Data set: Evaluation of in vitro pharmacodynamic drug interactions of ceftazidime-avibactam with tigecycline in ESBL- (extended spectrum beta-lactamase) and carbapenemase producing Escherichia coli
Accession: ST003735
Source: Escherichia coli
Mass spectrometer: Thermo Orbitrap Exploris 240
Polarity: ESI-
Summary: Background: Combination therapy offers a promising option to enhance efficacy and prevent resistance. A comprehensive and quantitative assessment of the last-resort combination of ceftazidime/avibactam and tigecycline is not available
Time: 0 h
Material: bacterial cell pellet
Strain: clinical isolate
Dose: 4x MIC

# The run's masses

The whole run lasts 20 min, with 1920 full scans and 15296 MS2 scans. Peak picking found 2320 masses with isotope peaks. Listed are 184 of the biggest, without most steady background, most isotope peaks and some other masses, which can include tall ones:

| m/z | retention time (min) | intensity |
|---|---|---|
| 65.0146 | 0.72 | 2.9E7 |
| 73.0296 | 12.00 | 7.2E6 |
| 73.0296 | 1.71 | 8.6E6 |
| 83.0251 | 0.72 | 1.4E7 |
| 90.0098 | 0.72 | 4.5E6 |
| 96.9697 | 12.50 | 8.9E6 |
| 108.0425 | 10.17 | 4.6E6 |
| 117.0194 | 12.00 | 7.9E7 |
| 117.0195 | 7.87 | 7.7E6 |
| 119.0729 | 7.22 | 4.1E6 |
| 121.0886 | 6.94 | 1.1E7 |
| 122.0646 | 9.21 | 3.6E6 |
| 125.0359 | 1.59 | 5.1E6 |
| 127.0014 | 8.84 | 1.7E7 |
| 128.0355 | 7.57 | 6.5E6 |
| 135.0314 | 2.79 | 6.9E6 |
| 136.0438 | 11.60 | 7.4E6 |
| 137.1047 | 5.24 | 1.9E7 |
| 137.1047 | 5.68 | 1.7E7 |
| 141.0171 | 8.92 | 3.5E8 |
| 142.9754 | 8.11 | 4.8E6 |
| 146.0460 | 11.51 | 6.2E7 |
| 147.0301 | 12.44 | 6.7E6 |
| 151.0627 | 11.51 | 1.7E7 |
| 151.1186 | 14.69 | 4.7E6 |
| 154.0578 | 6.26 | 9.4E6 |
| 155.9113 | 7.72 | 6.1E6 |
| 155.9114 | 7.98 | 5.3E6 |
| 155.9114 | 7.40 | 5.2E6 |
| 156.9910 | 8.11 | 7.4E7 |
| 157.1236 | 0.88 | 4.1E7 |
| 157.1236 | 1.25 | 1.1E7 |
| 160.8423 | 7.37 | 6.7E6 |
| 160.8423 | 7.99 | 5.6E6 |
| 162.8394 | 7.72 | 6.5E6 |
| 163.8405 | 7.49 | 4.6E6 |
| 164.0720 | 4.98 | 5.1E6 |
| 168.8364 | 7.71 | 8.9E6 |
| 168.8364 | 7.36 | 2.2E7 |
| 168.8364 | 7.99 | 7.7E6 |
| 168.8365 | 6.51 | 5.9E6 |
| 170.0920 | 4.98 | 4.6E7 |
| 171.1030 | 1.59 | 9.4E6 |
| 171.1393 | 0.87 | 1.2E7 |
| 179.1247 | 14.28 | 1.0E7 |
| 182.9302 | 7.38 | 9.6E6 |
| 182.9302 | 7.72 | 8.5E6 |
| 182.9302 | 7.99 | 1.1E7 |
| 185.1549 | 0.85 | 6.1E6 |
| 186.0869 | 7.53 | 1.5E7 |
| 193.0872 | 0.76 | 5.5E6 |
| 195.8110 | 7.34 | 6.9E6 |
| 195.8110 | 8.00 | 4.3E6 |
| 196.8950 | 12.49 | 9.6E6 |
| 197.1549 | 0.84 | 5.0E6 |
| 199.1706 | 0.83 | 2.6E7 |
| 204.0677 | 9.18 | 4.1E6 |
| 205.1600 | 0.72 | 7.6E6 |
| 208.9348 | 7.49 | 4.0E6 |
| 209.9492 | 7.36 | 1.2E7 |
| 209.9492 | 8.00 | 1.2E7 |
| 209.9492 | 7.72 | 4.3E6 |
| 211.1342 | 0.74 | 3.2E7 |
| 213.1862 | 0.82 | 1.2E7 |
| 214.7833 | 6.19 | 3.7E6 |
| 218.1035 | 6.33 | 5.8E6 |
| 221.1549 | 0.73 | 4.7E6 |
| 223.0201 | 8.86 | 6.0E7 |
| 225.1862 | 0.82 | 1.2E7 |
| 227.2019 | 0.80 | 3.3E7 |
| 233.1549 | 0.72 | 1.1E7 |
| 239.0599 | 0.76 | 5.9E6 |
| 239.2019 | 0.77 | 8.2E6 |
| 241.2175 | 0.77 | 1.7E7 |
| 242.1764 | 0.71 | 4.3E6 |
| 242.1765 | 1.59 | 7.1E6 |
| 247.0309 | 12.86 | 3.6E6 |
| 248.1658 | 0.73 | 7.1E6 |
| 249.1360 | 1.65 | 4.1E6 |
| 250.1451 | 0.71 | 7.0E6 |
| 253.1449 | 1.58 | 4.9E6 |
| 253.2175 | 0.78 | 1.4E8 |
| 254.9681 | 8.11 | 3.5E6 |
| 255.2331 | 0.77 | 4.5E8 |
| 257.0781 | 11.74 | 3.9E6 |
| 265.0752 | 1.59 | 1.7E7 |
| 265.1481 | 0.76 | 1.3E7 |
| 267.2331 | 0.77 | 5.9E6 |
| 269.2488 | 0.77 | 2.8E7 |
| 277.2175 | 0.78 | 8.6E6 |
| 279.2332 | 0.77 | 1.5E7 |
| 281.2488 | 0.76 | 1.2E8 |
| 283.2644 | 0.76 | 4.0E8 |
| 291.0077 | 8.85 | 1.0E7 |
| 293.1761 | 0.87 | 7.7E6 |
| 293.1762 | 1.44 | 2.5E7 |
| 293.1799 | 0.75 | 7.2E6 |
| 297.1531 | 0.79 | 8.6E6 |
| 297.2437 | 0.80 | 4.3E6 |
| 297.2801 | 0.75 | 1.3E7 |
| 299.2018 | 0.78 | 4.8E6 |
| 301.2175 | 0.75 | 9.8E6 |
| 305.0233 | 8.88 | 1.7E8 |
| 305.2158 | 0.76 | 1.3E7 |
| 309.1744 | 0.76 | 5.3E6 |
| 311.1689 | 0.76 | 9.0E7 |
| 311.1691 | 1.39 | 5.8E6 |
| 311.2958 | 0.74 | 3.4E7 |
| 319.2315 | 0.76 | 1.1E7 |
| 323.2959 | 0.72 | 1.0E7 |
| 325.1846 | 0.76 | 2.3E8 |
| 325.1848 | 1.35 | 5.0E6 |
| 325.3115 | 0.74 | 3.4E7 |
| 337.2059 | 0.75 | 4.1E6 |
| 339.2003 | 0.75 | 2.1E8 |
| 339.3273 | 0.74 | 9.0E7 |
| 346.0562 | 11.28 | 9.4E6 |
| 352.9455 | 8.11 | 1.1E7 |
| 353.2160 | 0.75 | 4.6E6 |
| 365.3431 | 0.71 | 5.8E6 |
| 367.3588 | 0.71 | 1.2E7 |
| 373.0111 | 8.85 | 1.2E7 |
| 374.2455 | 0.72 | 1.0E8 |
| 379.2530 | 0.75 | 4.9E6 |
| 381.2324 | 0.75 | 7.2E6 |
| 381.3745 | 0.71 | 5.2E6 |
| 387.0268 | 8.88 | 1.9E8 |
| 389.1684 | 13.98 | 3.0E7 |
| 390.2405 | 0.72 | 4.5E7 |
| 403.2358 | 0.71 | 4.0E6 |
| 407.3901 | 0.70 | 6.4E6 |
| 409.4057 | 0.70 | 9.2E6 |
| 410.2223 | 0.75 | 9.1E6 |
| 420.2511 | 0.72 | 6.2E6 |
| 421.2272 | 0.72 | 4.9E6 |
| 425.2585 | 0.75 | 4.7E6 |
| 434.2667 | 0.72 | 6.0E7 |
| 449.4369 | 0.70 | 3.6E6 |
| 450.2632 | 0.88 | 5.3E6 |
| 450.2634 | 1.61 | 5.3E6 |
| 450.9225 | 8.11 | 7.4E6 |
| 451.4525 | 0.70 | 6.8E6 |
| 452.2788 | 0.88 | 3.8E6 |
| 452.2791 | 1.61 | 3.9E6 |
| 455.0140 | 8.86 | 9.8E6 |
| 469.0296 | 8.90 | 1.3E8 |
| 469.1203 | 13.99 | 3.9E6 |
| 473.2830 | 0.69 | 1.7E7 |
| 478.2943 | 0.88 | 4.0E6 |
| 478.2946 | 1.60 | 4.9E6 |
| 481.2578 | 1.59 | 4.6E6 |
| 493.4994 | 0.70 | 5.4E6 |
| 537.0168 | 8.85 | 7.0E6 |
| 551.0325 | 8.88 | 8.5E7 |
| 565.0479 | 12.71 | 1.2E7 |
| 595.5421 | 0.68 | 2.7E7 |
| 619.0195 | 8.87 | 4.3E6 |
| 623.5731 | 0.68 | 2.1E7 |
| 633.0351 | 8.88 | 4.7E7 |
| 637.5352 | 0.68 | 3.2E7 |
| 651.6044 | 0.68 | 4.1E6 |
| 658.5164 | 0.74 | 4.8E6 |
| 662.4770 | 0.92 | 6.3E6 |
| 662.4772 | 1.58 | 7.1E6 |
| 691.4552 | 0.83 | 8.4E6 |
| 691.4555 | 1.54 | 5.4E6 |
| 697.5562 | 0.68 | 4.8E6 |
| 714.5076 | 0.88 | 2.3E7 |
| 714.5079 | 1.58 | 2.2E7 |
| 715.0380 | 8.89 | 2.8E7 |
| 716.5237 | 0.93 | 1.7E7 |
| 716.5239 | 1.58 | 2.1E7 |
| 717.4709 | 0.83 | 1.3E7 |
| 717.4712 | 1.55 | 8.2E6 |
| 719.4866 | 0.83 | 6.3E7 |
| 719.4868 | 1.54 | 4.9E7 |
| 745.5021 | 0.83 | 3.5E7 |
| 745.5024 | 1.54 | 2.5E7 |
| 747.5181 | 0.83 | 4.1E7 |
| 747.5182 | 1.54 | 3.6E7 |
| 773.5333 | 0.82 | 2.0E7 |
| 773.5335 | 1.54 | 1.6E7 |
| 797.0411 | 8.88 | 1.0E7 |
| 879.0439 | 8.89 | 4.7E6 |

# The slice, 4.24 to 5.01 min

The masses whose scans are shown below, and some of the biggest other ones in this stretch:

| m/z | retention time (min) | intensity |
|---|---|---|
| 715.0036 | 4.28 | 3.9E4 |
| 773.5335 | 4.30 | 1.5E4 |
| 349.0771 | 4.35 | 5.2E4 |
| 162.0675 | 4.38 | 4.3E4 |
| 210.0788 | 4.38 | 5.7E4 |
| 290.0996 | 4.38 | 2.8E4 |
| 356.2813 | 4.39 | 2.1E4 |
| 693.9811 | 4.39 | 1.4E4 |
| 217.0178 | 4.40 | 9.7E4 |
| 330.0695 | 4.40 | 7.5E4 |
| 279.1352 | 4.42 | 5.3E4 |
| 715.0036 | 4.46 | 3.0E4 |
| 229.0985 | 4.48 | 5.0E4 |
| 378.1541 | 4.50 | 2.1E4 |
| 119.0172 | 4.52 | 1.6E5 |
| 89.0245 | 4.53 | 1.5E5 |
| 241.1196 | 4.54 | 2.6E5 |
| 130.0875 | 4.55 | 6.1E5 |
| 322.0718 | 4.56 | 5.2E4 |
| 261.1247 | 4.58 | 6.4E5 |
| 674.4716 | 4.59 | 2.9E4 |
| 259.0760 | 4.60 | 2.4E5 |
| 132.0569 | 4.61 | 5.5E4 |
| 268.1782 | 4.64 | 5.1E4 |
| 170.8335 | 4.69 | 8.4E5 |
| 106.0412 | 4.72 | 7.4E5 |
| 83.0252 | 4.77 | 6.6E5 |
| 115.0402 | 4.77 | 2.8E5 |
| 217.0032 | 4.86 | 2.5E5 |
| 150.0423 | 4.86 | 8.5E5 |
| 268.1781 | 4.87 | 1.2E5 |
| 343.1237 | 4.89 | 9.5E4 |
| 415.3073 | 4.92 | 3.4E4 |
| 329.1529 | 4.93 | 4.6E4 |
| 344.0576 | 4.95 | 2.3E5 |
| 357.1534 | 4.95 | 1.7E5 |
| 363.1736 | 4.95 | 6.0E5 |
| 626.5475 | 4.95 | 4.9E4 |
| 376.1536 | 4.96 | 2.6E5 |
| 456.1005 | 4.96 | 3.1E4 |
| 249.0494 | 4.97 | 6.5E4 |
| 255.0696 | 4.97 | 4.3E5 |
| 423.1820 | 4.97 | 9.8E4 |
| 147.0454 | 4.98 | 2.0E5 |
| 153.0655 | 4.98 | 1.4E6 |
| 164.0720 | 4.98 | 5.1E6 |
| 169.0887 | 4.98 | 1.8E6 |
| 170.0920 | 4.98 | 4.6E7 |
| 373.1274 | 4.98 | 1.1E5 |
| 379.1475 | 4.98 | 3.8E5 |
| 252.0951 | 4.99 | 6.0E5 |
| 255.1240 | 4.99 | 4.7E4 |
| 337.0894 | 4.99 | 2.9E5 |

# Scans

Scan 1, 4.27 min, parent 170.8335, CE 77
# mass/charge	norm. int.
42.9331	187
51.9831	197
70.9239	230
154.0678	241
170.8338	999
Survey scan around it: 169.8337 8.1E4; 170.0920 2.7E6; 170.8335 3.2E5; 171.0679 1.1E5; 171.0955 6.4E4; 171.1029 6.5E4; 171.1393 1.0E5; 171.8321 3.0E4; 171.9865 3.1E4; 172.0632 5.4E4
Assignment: Reads as inorganic or metal-containing ion. The spectrum may be mixed.

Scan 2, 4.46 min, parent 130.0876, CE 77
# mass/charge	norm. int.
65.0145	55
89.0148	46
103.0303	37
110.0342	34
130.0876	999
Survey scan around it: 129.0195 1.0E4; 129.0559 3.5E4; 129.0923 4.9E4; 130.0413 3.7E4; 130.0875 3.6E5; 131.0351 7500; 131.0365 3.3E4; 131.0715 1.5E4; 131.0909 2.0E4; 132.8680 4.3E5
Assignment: Ion formula C6H12NO2-; adduct and structure open.

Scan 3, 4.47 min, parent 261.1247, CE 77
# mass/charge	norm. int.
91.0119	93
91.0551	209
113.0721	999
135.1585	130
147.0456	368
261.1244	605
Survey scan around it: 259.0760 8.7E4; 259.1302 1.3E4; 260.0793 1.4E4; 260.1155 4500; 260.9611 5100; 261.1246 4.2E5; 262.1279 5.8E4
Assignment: Ion formula C14H17N2O3-; adduct and structure open.
Peak assignments: m/z 91.0551 C7H7-; m/z 113.0721 C5H9N2O-; m/z 147.0456 C9H7O2-; m/z 261.1244 C14H17N2O3- precursor

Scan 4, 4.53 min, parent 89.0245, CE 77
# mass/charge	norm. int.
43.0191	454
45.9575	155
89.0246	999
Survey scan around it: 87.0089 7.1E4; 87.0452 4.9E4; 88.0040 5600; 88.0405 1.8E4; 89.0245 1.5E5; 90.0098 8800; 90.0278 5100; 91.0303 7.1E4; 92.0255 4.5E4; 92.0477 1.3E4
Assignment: Ion formula C3H5O3-; adduct and structure open.
Peak assignments: m/z 43.0191 C2H3O- (CH2O2 lost); m/z 89.0246 C3H5O3- precursor

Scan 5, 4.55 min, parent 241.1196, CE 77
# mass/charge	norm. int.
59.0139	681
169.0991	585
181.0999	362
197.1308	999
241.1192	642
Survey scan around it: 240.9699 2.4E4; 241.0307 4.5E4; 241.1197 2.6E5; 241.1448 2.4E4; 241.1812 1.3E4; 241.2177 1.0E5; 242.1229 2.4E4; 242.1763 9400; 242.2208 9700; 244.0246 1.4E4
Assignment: Ion formula C11H17N2O4-; adduct and structure open.
Peak assignments: m/z 59.0139 C2H3O2-; m/z 169.0991 C8H13N2O2- (C3H4O2 lost); m/z 197.1308 C10H17N2O2- (CO2 lost); m/z 241.1192 C11H17N2O4- precursor

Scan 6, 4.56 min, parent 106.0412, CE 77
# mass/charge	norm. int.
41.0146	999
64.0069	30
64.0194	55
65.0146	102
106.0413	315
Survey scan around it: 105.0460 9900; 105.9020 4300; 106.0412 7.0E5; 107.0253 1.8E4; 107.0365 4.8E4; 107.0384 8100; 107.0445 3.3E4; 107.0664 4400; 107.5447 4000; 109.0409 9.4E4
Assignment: Ion formula C5H4N3-; adduct and structure open.
Peak assignments: m/z 64.0194 C4H2N- (CH2N2 lost); m/z 65.0146 C3HN2- (C2H3N lost); m/z 106.0413 C5H4N3- precursor

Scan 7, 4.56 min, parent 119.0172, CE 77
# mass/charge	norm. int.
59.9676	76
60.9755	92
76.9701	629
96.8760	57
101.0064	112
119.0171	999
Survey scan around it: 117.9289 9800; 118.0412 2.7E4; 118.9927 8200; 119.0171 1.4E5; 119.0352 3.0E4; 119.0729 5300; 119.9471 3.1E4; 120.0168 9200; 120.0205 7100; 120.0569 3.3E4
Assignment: Best ion formula, uncertain: C4H7O2S-. Likely class: Sulfonyls.
Peak assignments: m/z 60.9755 CHOS- (C3H6O lost); m/z 76.9701 CHO2S- (C3H6 lost); m/z 101.0064 C4H5OS- (H2O lost); m/z 119.0171 C4H7O2S- precursor

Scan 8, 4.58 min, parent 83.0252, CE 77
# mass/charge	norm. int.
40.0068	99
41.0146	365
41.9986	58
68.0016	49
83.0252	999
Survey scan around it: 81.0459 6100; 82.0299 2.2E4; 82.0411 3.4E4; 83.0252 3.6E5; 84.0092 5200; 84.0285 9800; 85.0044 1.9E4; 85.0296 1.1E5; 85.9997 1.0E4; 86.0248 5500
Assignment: C3H3N2O-; most likely C3H4N2O as [M-H]-. No structure assigned.
Chance of each structure for C3H4N2O [M-H]-: N-cyanoacetamide, CC(=O)NC#N 0.43; not listed 0.57
Peak assignments: m/z 41.9986 CNO- (C2H3N lost); m/z 68.0016 C2N2O-•; m/z 83.0252 C3H3N2O- precursor

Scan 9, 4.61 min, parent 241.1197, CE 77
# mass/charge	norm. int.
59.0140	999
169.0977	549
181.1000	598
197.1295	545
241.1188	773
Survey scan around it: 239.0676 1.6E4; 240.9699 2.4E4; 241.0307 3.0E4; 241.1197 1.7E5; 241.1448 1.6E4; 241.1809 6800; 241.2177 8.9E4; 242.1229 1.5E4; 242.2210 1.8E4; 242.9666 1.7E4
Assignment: Ion formula C11H17N2O4-; adduct and structure open.
Peak assignments: m/z 59.0140 C2H3O2-; m/z 169.0977 C8H13N2O2- (C3H4O2 lost); m/z 197.1295 C10H17N2O2- (CO2 lost); m/z 241.1188 C11H17N2O4- precursor

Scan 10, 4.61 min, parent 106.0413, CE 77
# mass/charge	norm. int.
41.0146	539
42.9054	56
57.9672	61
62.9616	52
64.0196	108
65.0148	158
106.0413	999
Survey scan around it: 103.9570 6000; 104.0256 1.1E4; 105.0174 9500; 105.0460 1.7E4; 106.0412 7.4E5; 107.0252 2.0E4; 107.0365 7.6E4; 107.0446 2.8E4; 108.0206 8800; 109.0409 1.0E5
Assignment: Ion formula C5H4N3-; adduct and structure open.
Peak assignments: m/z 64.0196 C4H2N- (CH2N2 lost); m/z 65.0148 C3HN2- (C2H3N lost); m/z 106.0413 C5H4N3- precursor

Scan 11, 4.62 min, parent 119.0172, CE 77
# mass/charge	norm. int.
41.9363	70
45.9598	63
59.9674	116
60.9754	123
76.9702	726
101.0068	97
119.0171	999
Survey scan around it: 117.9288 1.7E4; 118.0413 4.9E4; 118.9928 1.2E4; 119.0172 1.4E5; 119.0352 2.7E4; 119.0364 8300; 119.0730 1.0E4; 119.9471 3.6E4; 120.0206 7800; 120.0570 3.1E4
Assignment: Best ion formula, uncertain: C4H7O2S-. Likely class: Sulfonyls.
Peak assignments: m/z 60.9754 CHOS- (C3H6O lost); m/z 76.9702 CHO2S- (C3H6 lost); m/z 101.0068 C4H5OS- (H2O lost); m/z 119.0171 C4H7O2S- precursor

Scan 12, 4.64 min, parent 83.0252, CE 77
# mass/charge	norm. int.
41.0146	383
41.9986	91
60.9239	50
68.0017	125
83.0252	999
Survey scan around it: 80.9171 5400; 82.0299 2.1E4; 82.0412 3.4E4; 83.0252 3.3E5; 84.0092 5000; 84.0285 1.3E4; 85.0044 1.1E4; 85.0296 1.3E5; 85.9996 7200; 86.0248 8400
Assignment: C3H3N2O-; most likely C3H4N2O as [M-H]-. No structure assigned.
Chance of each structure for C3H4N2O [M-H]-: N-cyanoacetamide, CC(=O)NC#N 0.30; not listed 0.70
Peak assignments: m/z 41.9986 CNO- (C2H3N lost); m/z 68.0017 C2N2O-•; m/z 83.0252 C3H3N2O- precursor

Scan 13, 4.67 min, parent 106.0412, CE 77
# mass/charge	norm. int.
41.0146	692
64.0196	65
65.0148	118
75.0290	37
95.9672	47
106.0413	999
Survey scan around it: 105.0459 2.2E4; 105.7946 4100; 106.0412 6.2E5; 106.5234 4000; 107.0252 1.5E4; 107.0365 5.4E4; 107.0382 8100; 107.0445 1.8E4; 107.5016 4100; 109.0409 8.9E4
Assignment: C5H4N3-; most likely C5H5N3 as [M-H]-. No structure assigned.
Chance of each structure for C5H5N3 [M-H]-: 5-ethynyl-1H-imidazol-2-amine, C#Cc1cnc(N)[nH]1 0.11; CC(CC#N)=NC#N (in silico) 0.04; not listed 0.85
Peak assignments: m/z 64.0196 C4H2N- (CH2N2 lost); m/z 65.0148 C3HN2- (C2H3N lost); m/z 106.0413 C5H4N3- precursor

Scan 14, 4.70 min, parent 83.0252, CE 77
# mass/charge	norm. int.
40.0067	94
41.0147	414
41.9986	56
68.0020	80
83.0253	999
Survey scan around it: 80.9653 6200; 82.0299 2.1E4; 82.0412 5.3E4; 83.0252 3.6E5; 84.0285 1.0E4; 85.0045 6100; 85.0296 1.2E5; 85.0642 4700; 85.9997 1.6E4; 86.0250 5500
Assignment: C3H3N2O-; most likely C3H4N2O as [M-H]-. No structure assigned.
Chance of each structure for C3H4N2O [M-H]-: N-cyanoacetamide, CC(=O)NC#N 0.43; not listed 0.57
Peak assignments: m/z 41.9986 CNO- (C2H3N lost); m/z 68.0020 C2N2O-•; m/z 83.0253 C3H3N2O- precursor

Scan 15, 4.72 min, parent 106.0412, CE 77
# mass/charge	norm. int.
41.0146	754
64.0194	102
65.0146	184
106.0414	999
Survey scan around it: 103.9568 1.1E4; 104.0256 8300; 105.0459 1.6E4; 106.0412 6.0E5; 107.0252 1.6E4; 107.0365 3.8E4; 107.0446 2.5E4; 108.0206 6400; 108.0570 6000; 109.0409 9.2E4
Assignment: C5H4N3-; most likely C5H5N3 as [M-H]-. No structure assigned.
Chance of each structure for C5H5N3 [M-H]-: 5-ethynyl-1H-imidazol-2-amine, C#Cc1cnc(N)[nH]1 0.11; CC(CC#N)=NC#N (in silico) 0.04; not listed 0.85
Peak assignments: m/z 64.0194 C4H2N- (CH2N2 lost); m/z 65.0146 C3HN2- (C2H3N lost); m/z 106.0414 C5H4N3- precursor

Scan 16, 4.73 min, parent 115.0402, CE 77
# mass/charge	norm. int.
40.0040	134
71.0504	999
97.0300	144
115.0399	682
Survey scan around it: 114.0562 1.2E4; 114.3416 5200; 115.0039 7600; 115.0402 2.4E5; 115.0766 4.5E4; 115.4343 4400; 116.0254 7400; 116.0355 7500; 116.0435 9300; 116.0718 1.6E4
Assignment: C5H7O3-; most likely C5H8O3 as [M-H]-. No structure assigned.
Chance of each structure for C5H8O3 [M-H]-: Levulinic acid, CC(=O)CCC(=O)O 0.36; 5-oxopentanoate, O=CCCCC(=O)O 0.09; not listed 0.55
Peak assignments: m/z 71.0504 C4H7O- (CO2 lost); m/z 97.0300 C5H5O2- (H2O lost); m/z 115.0399 C5H7O3- precursor

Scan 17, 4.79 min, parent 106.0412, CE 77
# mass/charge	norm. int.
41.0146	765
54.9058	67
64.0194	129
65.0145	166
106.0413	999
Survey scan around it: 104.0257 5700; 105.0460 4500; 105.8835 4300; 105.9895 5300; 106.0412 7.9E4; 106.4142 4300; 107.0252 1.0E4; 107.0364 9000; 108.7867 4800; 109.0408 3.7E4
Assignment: C5H4N3-; most likely C5H5N3 as [M-H]-. No structure assigned.
Chance of each structure for C5H5N3 [M-H]-: 5-ethynyl-1H-imidazol-2-amine, C#Cc1cnc(N)[nH]1 0.11; CC(CC#N)=NC#N (in silico) 0.04; not listed 0.85
Peak assignments: m/z 64.0194 C4H2N- (CH2N2 lost); m/z 65.0145 C3HN2- (C2H3N lost); m/z 106.0413 C5H4N3- precursor

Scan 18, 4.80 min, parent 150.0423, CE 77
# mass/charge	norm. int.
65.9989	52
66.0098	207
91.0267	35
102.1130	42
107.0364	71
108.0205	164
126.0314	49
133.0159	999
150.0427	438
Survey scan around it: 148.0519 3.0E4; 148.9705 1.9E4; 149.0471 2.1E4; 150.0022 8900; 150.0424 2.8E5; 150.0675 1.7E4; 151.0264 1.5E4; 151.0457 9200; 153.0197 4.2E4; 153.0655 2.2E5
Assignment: Neutral formula C5H5N5O ([M-H]-); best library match guanine, SMILES [nH]1cnc2[nH]c(N)nc(=O)c12.
Peak assignments: m/z 107.0364 C4H3N4- (HNCO lost); m/z 108.0205 C4H2N3O- (CH2N2 lost); m/z 150.0427 C5H4N5O- precursor

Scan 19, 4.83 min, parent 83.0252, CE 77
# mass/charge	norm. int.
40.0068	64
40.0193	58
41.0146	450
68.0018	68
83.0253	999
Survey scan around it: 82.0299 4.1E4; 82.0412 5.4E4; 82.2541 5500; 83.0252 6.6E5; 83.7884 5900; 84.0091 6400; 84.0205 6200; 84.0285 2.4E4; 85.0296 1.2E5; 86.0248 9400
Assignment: C3H3N2O-; most likely C3H4N2O as [M-H]-. No structure assigned.
Chance of each structure for C3H4N2O [M-H]-: N-cyanoacetamide, CC(=O)NC#N 0.43; not listed 0.57
Peak assignments: m/z 40.0193 C2H2N- (HNCO lost); m/z 68.0018 C2N2O-•; m/z 83.0253 C3H3N2O- precursor

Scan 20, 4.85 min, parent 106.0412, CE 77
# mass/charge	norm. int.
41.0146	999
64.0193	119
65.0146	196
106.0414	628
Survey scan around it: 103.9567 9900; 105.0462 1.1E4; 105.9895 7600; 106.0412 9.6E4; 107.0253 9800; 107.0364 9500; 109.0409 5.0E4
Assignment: C5H4N3-; most likely C5H5N3 as [M-H]-. No structure assigned.
Chance of each structure for C5H5N3 [M-H]-: 5-ethynyl-1H-imidazol-2-amine, C#Cc1cnc(N)[nH]1 0.11; CC(CC#N)=NC#N (in silico) 0.04; not listed 0.85
Peak assignments: m/z 64.0193 C4H2N- (CH2N2 lost); m/z 65.0146 C3HN2- (C2H3N lost); m/z 106.0414 C5H4N3- precursor

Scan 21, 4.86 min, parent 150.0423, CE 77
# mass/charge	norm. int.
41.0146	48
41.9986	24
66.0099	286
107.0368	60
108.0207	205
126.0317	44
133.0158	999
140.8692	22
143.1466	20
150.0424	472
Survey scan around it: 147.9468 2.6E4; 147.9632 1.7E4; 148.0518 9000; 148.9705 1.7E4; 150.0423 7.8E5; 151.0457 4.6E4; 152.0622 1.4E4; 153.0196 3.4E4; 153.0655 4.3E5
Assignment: [M-H]- of C5H5N5O, probably guanine, Nc1nc(O)c2[nH]cnc2n1. Likely class: Imidazopyrimidines.
Chance of each structure for C5H5N5O [M-H]-: guanine, Nc1nc(O)c2[nH]cnc2n1 0.90; not listed 0.10
Peak assignments: m/z 107.0368 C4H3N4- (HNCO lost); m/z 108.0207 C4H2N3O- (CH2N2 lost); m/z 150.0424 C5H4N5O- precursor

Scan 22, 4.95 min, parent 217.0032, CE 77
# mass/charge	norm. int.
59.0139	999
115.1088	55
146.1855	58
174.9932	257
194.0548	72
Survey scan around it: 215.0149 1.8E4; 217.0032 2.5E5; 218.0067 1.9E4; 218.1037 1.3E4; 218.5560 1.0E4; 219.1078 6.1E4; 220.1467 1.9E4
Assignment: Neutral losses: C2H2O to 174.9932. Tentative formulas, best first: C4H11O6P2-, score 0.17. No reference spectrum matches.

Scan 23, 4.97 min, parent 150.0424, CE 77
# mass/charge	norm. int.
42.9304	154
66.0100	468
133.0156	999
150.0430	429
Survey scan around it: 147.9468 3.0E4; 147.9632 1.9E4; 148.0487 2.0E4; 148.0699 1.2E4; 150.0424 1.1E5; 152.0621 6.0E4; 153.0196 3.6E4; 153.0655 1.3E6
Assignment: [M-H]- of C5H5N5O; best candidate, uncertain: guanine, Nc1nc(O)c2[nH]cnc2n1.
Chance of each structure for C5H5N5O [M-H]-: guanine, Nc1nc(O)c2[nH]cnc2n1 0.66; 6-amino-1,4-dihydroimidazo[4,5-b]pyrazin-5-one, Nc1nc2[nH]cnc2[nH]c1=O 0.05; 5-amino-3,6-dihydropyrazolo[4,3-d]pyrimidin-7-one, Nc1nc2c(c(=O)[nH]1)N=NC2 0.03; not listed 0.26

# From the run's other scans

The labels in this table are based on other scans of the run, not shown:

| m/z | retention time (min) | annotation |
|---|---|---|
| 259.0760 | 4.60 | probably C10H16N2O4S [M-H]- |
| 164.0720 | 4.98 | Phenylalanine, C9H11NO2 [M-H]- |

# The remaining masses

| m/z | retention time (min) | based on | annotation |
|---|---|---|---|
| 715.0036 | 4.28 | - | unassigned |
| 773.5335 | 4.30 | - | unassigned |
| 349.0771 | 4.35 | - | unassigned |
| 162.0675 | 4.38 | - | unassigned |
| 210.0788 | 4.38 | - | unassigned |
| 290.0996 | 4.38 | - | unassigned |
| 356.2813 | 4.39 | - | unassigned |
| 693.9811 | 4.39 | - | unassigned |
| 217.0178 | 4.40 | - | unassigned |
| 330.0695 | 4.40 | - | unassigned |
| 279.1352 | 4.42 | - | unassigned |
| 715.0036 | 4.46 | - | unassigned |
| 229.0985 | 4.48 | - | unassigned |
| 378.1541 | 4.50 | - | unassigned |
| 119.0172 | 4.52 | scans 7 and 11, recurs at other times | tentatively C4H7O2S- (perhaps background, or a peak's tail) |
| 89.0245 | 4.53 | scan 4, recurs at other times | C3H5O3- (perhaps background, or a peak's tail) |
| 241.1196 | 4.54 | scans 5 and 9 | C11H17N2O4- |
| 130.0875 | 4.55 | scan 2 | probably C6H12NO2- |
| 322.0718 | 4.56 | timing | probably [M+NO3]- of the molecule that gives 259.0760 (C10H16N2O4S) |
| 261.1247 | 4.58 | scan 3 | C14H17N2O3- |
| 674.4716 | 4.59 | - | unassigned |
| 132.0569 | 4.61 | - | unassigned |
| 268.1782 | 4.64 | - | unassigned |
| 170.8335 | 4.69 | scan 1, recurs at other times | probably an inorganic or metal-containing ion (perhaps background, or a peak's tail) |
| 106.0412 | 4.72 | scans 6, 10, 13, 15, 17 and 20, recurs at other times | probably C5H5N3 [M-H]- (perhaps background, or a peak's tail) |
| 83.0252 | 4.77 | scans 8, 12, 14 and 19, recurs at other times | probably C3H4N2O [M-H]- (perhaps background, or a peak's tail) |
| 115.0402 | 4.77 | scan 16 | probably C5H8O3 [M-H]- |
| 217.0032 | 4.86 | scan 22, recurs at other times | unassigned (perhaps background, or a peak's tail) |
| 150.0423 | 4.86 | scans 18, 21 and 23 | putatively guanine, C5H5N5O [M-H]- |
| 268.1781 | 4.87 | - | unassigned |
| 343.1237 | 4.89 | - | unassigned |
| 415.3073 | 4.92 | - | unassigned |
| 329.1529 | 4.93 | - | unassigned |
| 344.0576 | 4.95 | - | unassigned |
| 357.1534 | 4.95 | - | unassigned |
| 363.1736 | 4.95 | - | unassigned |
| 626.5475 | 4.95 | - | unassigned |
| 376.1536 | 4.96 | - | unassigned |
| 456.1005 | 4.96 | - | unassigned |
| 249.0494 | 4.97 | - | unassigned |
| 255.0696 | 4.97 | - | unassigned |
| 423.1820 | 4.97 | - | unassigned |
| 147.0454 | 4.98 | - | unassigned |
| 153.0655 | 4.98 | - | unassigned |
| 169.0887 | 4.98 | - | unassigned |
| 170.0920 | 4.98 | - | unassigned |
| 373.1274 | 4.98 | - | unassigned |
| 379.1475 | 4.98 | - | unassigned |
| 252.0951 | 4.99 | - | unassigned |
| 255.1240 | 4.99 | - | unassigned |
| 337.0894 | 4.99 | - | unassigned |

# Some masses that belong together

- At 4.60 min, 2 masses probably come from one molecule, C10H16N2O4S: 259.0760 [M-H]- and 322.0718 [M+NO3]-.